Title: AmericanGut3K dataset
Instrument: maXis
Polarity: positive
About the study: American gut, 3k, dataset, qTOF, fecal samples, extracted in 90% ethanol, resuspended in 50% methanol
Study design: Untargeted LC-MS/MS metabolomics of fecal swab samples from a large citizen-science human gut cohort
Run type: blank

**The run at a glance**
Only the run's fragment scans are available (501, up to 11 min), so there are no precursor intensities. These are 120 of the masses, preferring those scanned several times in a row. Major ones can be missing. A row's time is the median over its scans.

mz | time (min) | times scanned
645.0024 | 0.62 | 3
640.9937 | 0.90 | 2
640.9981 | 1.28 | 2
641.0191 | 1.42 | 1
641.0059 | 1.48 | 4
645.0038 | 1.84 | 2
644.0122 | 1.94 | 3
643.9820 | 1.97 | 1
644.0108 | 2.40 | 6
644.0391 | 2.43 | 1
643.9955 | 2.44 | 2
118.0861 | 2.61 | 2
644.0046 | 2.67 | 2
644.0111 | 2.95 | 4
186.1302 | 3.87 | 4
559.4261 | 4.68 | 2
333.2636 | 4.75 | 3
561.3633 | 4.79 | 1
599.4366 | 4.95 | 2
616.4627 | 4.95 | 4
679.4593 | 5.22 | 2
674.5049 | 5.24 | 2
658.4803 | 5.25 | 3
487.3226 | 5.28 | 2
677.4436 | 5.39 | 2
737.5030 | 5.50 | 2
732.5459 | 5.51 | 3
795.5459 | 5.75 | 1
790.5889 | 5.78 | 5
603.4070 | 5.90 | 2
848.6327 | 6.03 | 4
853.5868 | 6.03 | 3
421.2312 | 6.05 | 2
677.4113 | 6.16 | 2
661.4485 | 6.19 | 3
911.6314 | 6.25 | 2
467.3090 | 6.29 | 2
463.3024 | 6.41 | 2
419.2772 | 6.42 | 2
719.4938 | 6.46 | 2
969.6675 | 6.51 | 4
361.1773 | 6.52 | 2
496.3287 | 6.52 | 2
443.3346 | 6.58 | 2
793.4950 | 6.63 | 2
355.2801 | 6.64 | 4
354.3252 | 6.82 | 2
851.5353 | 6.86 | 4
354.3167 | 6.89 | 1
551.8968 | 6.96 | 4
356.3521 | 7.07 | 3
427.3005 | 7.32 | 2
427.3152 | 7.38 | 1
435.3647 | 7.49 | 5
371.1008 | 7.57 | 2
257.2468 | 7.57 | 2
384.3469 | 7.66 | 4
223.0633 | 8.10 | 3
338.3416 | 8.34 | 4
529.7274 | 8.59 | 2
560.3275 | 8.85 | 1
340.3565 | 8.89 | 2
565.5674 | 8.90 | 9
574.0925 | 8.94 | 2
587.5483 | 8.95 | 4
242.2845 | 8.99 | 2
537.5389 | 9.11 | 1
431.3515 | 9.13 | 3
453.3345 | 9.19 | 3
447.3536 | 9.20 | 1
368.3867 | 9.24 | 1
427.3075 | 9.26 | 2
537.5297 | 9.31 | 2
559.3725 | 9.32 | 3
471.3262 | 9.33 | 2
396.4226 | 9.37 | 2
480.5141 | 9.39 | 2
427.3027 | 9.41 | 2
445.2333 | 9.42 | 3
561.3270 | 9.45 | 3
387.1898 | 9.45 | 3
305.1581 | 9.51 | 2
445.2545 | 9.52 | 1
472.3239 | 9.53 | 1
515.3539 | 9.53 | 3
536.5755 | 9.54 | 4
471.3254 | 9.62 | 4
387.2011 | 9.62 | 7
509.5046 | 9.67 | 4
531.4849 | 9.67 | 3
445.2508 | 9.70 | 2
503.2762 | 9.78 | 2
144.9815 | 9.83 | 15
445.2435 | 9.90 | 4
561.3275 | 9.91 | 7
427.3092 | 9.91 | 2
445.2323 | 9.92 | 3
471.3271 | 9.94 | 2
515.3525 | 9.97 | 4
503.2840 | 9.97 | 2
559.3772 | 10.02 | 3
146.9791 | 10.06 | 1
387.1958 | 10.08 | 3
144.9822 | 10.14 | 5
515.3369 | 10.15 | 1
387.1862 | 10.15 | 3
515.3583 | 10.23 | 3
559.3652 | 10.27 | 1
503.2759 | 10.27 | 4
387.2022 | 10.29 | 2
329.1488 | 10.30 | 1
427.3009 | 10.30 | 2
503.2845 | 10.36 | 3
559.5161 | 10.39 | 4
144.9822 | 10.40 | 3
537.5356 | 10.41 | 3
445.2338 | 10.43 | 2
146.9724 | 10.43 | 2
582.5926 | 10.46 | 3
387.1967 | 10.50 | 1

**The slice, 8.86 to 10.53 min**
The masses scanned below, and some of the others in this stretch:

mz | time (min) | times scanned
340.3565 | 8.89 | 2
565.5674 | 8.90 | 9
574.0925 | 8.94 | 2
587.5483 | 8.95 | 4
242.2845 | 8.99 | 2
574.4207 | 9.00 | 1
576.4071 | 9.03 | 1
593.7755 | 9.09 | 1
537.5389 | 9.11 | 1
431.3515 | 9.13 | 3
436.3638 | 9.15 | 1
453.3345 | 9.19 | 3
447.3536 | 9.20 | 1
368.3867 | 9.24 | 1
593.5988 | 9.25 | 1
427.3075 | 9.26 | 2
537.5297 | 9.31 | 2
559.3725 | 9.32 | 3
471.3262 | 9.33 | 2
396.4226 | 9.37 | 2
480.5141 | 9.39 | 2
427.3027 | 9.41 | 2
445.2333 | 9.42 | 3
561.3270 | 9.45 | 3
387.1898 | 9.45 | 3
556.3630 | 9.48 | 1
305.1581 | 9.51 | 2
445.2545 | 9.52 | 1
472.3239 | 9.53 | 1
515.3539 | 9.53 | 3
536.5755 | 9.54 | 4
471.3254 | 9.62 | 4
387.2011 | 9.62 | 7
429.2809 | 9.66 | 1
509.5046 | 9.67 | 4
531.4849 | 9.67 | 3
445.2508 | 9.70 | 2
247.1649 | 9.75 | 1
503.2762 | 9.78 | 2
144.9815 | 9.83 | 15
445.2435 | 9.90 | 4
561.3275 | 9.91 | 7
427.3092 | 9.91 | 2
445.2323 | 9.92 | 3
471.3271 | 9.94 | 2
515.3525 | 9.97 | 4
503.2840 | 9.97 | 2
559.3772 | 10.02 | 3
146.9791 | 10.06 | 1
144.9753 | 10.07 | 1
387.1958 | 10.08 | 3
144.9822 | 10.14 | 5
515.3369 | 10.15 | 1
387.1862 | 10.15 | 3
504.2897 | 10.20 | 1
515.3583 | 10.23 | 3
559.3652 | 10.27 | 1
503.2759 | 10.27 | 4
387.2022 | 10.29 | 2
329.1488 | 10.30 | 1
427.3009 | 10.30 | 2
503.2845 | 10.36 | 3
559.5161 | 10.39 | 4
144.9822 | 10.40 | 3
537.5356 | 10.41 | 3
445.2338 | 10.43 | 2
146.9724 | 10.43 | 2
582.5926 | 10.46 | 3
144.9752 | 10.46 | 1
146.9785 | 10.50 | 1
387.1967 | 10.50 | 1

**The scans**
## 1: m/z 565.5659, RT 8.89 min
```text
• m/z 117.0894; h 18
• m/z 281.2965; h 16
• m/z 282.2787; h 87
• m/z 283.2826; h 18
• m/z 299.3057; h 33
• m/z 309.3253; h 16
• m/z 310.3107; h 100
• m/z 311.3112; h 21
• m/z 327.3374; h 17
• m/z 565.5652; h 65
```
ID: Likely N-[2-(hexadecanoylamino)ethyl]octadecanamide, CCCCCCCCCCCCCCCCCC(=O)NCCNC(=O)CCCCCCCCCCCCCCC or a close isomer (C36H72N2O2, [M+H]+).
Peak formulas, by exact mass: 282.2787 C18H36NO+; 299.3057 C18H39N2O+; 309.3253 C20H41N2+; 310.3107 C20H40NO+; 327.3374 C20H43N2O+; 565.5652 C36H73N2O2+ precursor

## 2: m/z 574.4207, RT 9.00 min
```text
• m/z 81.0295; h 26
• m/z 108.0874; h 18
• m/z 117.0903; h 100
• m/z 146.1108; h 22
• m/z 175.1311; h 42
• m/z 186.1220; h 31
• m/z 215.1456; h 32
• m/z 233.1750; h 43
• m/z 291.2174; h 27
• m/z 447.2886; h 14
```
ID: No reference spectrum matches. No confident formula.

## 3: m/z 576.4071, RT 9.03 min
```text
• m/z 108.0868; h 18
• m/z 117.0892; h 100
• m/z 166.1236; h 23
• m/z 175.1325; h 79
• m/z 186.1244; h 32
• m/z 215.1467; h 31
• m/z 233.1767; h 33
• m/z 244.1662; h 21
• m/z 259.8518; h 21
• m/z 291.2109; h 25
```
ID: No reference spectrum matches. No confident formula.

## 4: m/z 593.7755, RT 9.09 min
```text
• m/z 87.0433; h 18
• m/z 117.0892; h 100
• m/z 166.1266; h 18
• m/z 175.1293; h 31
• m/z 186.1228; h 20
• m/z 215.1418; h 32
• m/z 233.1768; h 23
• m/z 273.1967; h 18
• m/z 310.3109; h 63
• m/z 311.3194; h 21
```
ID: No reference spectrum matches. No confident formula. Low-mass fragments fit 87.0433 C4H7O2+.

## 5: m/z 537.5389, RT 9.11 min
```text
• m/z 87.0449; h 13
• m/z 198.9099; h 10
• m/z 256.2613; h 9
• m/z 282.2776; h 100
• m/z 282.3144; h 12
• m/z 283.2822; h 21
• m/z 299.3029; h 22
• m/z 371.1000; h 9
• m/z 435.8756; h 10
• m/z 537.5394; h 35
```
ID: Tentative composition C34H69N2O2+. This scan alone may not settle the call.
Structure candidates for C34H68N2O2 [M+H]+, most likely first: N-[2-(hexadecanoylamino)ethyl]hexadecanamide, CCCCCCCCCCCCCCCC(=O)NCCNC(=O)CCCCCCCCCCCCCCC: 27%; 2-hexyl-N-[2-(2-hexyldecanoylamino)ethyl]decanamide, CCCCCCCCC(CCCCCC)C(=O)NCCNC(=O)C(CCCCCC)CCCCCCCC: 4%; none of these: 69%
Peak formulas, by exact mass: 256.2613 C16H34NO+; 282.2776 C18H36NO+; 282.3144 C19H40N+; 537.5394 C34H69N2O2+ precursor

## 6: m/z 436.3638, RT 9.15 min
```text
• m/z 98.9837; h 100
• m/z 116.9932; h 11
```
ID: [M+H]+ of C24H51O4P; a weak lead is Tris(2-ethylhexyl)phosphate, CCCCC(CC)COP(=O)(OCC(CC)CCCC)OCC(CC)CCCC or something close to it. Likely class: Organic phosphoric acids and derivatives. What was isolated is the M+1 isotope of that ion.

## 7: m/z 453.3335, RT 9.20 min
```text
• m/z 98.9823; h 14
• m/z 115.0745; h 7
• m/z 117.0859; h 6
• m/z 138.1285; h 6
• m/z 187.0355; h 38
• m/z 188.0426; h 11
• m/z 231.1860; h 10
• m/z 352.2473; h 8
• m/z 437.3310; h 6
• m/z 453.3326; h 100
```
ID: Tentative composition C30H45O3+. This scan alone may not settle the call.

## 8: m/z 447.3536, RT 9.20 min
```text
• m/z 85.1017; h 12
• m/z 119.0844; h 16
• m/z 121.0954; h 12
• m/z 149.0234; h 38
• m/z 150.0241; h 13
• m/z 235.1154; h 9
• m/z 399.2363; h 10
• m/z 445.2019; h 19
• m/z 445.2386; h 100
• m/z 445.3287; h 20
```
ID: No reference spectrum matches. No confident formula. Low-mass fragments fit 85.1017 C6H13+.

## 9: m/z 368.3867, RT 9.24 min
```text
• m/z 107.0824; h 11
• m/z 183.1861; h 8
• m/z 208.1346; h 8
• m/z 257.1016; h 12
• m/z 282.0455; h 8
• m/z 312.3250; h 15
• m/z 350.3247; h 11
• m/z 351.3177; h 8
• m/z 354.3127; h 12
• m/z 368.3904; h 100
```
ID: Tentative composition C24H50NO+. This scan alone may not settle the call.

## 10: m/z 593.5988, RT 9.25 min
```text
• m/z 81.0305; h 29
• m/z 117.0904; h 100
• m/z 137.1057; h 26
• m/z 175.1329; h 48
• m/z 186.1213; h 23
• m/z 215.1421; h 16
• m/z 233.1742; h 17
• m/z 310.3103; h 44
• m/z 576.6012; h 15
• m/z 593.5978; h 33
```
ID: Tentative composition C38H77N2O2+. This scan alone may not settle the call. Some main peaks are unassigned, so the spectrum may be mixed.

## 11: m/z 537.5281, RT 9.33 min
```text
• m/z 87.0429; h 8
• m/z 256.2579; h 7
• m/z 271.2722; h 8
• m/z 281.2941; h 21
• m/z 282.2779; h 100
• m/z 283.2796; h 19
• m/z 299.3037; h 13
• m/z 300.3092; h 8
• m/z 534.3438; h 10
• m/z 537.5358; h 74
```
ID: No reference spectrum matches. No confident formula. Low-mass fragments fit 87.0429 C4H7O2+.

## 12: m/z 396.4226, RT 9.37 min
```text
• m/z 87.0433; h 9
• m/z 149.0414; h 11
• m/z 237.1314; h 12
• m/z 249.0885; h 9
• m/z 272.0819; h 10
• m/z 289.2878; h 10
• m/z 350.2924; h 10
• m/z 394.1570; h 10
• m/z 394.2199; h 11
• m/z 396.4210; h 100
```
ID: Tentative composition C26H54NO+. This scan alone may not settle the call.

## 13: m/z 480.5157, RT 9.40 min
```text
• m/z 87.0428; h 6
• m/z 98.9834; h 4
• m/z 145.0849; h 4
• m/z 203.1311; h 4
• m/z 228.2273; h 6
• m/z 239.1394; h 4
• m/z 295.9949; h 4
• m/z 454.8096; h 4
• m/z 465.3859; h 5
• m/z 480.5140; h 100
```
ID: Tentative composition C32H66NO+. This scan alone may not settle the call.

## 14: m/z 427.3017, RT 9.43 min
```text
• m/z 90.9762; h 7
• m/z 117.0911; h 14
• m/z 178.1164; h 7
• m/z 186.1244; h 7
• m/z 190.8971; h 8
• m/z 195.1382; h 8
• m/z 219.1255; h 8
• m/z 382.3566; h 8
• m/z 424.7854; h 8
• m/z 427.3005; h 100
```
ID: Tentative composition C22H44NaO6+. This scan alone may not settle the call.

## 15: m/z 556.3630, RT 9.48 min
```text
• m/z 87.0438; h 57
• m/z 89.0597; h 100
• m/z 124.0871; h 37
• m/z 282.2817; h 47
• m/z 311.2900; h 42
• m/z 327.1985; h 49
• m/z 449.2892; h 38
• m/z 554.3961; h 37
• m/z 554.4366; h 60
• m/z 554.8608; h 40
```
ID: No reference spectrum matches. No confident formula. Low-mass fragments fit 89.0597 C4H9O2+, 87.0438 C4H7O2+.

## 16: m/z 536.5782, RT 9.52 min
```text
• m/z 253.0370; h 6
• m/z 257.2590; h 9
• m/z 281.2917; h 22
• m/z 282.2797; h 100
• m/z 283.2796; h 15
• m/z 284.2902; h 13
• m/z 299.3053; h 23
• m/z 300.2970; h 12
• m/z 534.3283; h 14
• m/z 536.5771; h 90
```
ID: Tentative composition C36H74NO+. This scan alone may not settle the call.

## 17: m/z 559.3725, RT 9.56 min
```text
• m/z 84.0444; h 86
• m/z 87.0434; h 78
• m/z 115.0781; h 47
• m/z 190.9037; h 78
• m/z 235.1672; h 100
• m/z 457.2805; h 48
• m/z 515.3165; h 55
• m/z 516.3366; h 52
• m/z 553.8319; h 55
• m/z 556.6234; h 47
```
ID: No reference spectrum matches. No confident formula. Low-mass fragments fit 87.0434 C4H7O2+, 84.0444 C4H6NO+.

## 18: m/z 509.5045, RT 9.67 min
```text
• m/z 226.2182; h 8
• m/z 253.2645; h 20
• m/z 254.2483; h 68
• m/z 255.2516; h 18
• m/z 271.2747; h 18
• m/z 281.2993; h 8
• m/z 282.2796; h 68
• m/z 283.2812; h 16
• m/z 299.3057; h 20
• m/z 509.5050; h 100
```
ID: Tentative composition C32H65N2O2+. This scan alone may not settle the call.
Peak formulas, by exact mass: 253.2645 C16H33N2+; 254.2483 C16H32NO+; 271.2747 C16H35N2O+; 282.2796 C18H36NO+; 299.3057 C18H39N2O+; 509.5050 C32H65N2O2+ precursor

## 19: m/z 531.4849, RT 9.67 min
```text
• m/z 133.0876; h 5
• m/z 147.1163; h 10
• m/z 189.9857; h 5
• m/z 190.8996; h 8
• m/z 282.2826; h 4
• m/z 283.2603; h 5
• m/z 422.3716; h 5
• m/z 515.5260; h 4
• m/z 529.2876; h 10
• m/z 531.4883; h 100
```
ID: Ion formula C32H64N2NaO2+; adduct and structure open. This ion alone may not settle the call.

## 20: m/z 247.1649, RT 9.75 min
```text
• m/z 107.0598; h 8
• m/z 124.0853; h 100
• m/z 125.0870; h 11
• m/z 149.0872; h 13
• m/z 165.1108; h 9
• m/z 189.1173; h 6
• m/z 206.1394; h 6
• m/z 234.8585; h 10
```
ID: Tentative composition C12H19N6+. This scan alone may not settle the call. Some main peaks are unassigned, so the spectrum may be mixed.

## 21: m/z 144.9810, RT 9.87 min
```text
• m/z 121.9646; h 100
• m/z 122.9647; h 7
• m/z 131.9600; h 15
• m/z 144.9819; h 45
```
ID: Tentative composition C2H7ClO3P+. This scan alone may not settle the call. Some main peaks are unassigned, so the spectrum may be mixed.

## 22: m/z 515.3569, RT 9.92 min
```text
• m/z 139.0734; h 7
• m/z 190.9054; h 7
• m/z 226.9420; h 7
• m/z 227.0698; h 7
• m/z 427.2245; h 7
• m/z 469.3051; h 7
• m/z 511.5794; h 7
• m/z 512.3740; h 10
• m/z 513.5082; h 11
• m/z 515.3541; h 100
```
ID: Tentative composition C28H51O8+. This scan alone may not settle the call.

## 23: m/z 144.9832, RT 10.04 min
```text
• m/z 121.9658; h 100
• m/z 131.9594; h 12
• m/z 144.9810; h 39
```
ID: Tentative composition C5H2N2NaS+. This scan alone may not settle the call. Some main peaks are unassigned, so the spectrum may be mixed.

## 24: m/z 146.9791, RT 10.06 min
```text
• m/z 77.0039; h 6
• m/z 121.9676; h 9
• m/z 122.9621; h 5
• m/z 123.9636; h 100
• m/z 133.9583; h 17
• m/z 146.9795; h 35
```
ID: Reads as inorganic or metal-containing ion.

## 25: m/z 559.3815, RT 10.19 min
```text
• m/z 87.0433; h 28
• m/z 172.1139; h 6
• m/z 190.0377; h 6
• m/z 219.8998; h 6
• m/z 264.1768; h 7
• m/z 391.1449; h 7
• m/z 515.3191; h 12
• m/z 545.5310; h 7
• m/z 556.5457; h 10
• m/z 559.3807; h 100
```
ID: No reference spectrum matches. No confident formula. Low-mass fragments fit 87.0433 C4H7O2+.

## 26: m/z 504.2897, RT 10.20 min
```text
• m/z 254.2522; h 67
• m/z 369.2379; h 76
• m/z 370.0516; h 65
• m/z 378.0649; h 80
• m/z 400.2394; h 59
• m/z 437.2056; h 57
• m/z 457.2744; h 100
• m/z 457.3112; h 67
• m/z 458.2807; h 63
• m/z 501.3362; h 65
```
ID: Tentative composition C26H43NNaO7+. This scan alone may not settle the call.

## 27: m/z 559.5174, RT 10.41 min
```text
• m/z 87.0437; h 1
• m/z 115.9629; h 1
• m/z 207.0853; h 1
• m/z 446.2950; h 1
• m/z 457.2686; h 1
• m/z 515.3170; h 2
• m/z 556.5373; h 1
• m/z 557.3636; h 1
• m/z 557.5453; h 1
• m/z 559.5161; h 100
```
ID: Tentative composition C34H68N2NaO2+. This ion alone may not settle the call.

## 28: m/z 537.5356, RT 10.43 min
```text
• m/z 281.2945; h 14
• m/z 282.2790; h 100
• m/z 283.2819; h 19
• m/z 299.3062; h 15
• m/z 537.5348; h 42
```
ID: [M+H]+ of C34H68N2O2; a weak lead is N-[2-(hexadecanoylamino)ethyl]hexadecanamide, CCCCCCCCCCCCCCCC(=O)NCCNC(=O)CCCCCCCCCCCCCCC or something close to it. Likely class: Fatty Acyls.
Peak formulas, by exact mass: 281.2945 C18H37N2+; 282.2790 C18H36NO+; 299.3062 C18H39N2O+; 537.5348 C34H69N2O2+ precursor

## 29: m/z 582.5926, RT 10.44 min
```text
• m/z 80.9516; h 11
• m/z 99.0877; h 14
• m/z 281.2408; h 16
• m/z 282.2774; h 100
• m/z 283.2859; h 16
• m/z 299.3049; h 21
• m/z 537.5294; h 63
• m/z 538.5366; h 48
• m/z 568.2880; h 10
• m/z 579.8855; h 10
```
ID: Tentative composition C36H76N3O2+. This scan alone may not settle the call.

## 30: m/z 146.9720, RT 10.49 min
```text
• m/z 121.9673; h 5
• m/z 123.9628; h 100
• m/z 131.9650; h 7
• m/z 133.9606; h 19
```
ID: Reads as inorganic or metal-containing ion.

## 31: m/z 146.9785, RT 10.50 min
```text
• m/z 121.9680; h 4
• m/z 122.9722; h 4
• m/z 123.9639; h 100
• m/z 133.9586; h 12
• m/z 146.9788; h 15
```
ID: Reads as inorganic or metal-containing ion.

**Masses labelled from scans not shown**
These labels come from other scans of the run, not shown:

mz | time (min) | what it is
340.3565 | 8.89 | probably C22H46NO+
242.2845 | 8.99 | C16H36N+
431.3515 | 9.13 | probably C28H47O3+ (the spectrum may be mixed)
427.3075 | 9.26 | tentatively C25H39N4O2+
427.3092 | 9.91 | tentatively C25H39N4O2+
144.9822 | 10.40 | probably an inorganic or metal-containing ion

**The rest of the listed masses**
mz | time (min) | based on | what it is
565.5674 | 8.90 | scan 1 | likely N-[2-(hexadecanoylamino)ethyl]octadecanamide or an isomer, C36H72N2O2 [M+H]+, usually a lab contaminant
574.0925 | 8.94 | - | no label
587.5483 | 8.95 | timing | probably [M+Na]+ of the molecule that gives 565.5674 (likely N-[2-(hexadecanoylamino)ethyl]octadecanamide or an isomer), usually a lab contaminant
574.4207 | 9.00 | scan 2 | no label
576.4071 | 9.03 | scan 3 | no label
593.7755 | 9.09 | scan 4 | no label
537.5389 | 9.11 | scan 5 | tentatively C34H69N2O2+
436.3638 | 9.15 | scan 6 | perhaps an isotope peak of C24H52O4P+
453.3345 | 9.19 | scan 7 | tentatively C30H45O3+
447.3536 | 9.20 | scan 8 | no label
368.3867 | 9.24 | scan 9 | tentatively C24H50NO+
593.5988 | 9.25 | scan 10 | tentatively C38H77N2O2+ (the spectrum may be mixed)
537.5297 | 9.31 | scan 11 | no label
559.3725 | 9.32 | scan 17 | no label
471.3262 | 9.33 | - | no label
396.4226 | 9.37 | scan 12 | tentatively C26H54NO+
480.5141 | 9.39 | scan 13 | tentatively C32H66NO+
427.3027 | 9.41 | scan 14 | tentatively C22H44NaO6+
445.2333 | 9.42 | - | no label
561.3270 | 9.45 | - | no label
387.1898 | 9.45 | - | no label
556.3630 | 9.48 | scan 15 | no label
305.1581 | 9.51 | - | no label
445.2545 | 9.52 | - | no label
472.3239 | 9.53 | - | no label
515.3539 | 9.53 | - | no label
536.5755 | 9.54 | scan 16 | tentatively C36H74NO+
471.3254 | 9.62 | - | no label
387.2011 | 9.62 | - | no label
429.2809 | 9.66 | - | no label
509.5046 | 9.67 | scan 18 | tentatively C32H65N2O2+
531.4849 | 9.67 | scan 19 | probably C32H64N2NaO2+
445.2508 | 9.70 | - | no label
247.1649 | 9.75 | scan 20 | tentatively C12H19N6+ (the spectrum may be mixed)
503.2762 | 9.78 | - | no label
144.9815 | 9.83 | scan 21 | tentatively C2H7ClO3P+ (the spectrum may be mixed)
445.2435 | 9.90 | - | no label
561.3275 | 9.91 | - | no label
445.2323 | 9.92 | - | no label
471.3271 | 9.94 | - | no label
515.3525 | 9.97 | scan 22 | tentatively C28H51O8+
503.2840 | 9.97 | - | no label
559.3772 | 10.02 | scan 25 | no label
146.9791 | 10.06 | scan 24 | probably an inorganic or metal-containing ion
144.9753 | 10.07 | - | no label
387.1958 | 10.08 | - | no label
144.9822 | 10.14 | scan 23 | tentatively C5H2N2NaS+ (the spectrum may be mixed)
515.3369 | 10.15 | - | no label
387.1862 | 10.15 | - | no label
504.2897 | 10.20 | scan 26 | tentatively C26H43NNaO7+
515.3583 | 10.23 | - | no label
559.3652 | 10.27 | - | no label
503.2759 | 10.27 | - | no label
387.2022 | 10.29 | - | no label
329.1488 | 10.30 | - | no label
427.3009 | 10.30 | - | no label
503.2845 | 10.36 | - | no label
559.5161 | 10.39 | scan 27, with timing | probably [M+Na]+ of the molecule that gives 537.5356 (tentatively N-[2-(hexadecanoylamino)ethyl]hexadecanamide or an isomer), usually a lab contaminant
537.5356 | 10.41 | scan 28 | tentatively N-[2-(hexadecanoylamino)ethyl]hexadecanamide or an isomer, C34H68N2O2 [M+H]+, usually a lab contaminant
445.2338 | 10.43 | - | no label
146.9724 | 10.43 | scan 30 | probably an inorganic or metal-containing ion
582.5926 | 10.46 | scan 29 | tentatively C36H76N3O2+
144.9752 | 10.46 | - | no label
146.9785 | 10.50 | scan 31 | probably an inorganic or metal-containing ion
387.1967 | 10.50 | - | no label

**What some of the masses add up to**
- At 8.90 min, 2 masses probably come from one molecule, likely N-[2-(hexadecanoylamino)ethyl]octadecanamide or an isomer (C36H72N2O2), usually a lab contaminant: 565.5674 [M+H]+ and 587.5483 [M+Na]+.
- At 10.41 min, 2 masses probably come from one molecule, tentatively N-[2-(hexadecanoylamino)ethyl]hexadecanamide or an isomer (C34H68N2O2), usually a lab contaminant: 537.5356 [M+H]+ and 559.5161 [M+Na]+.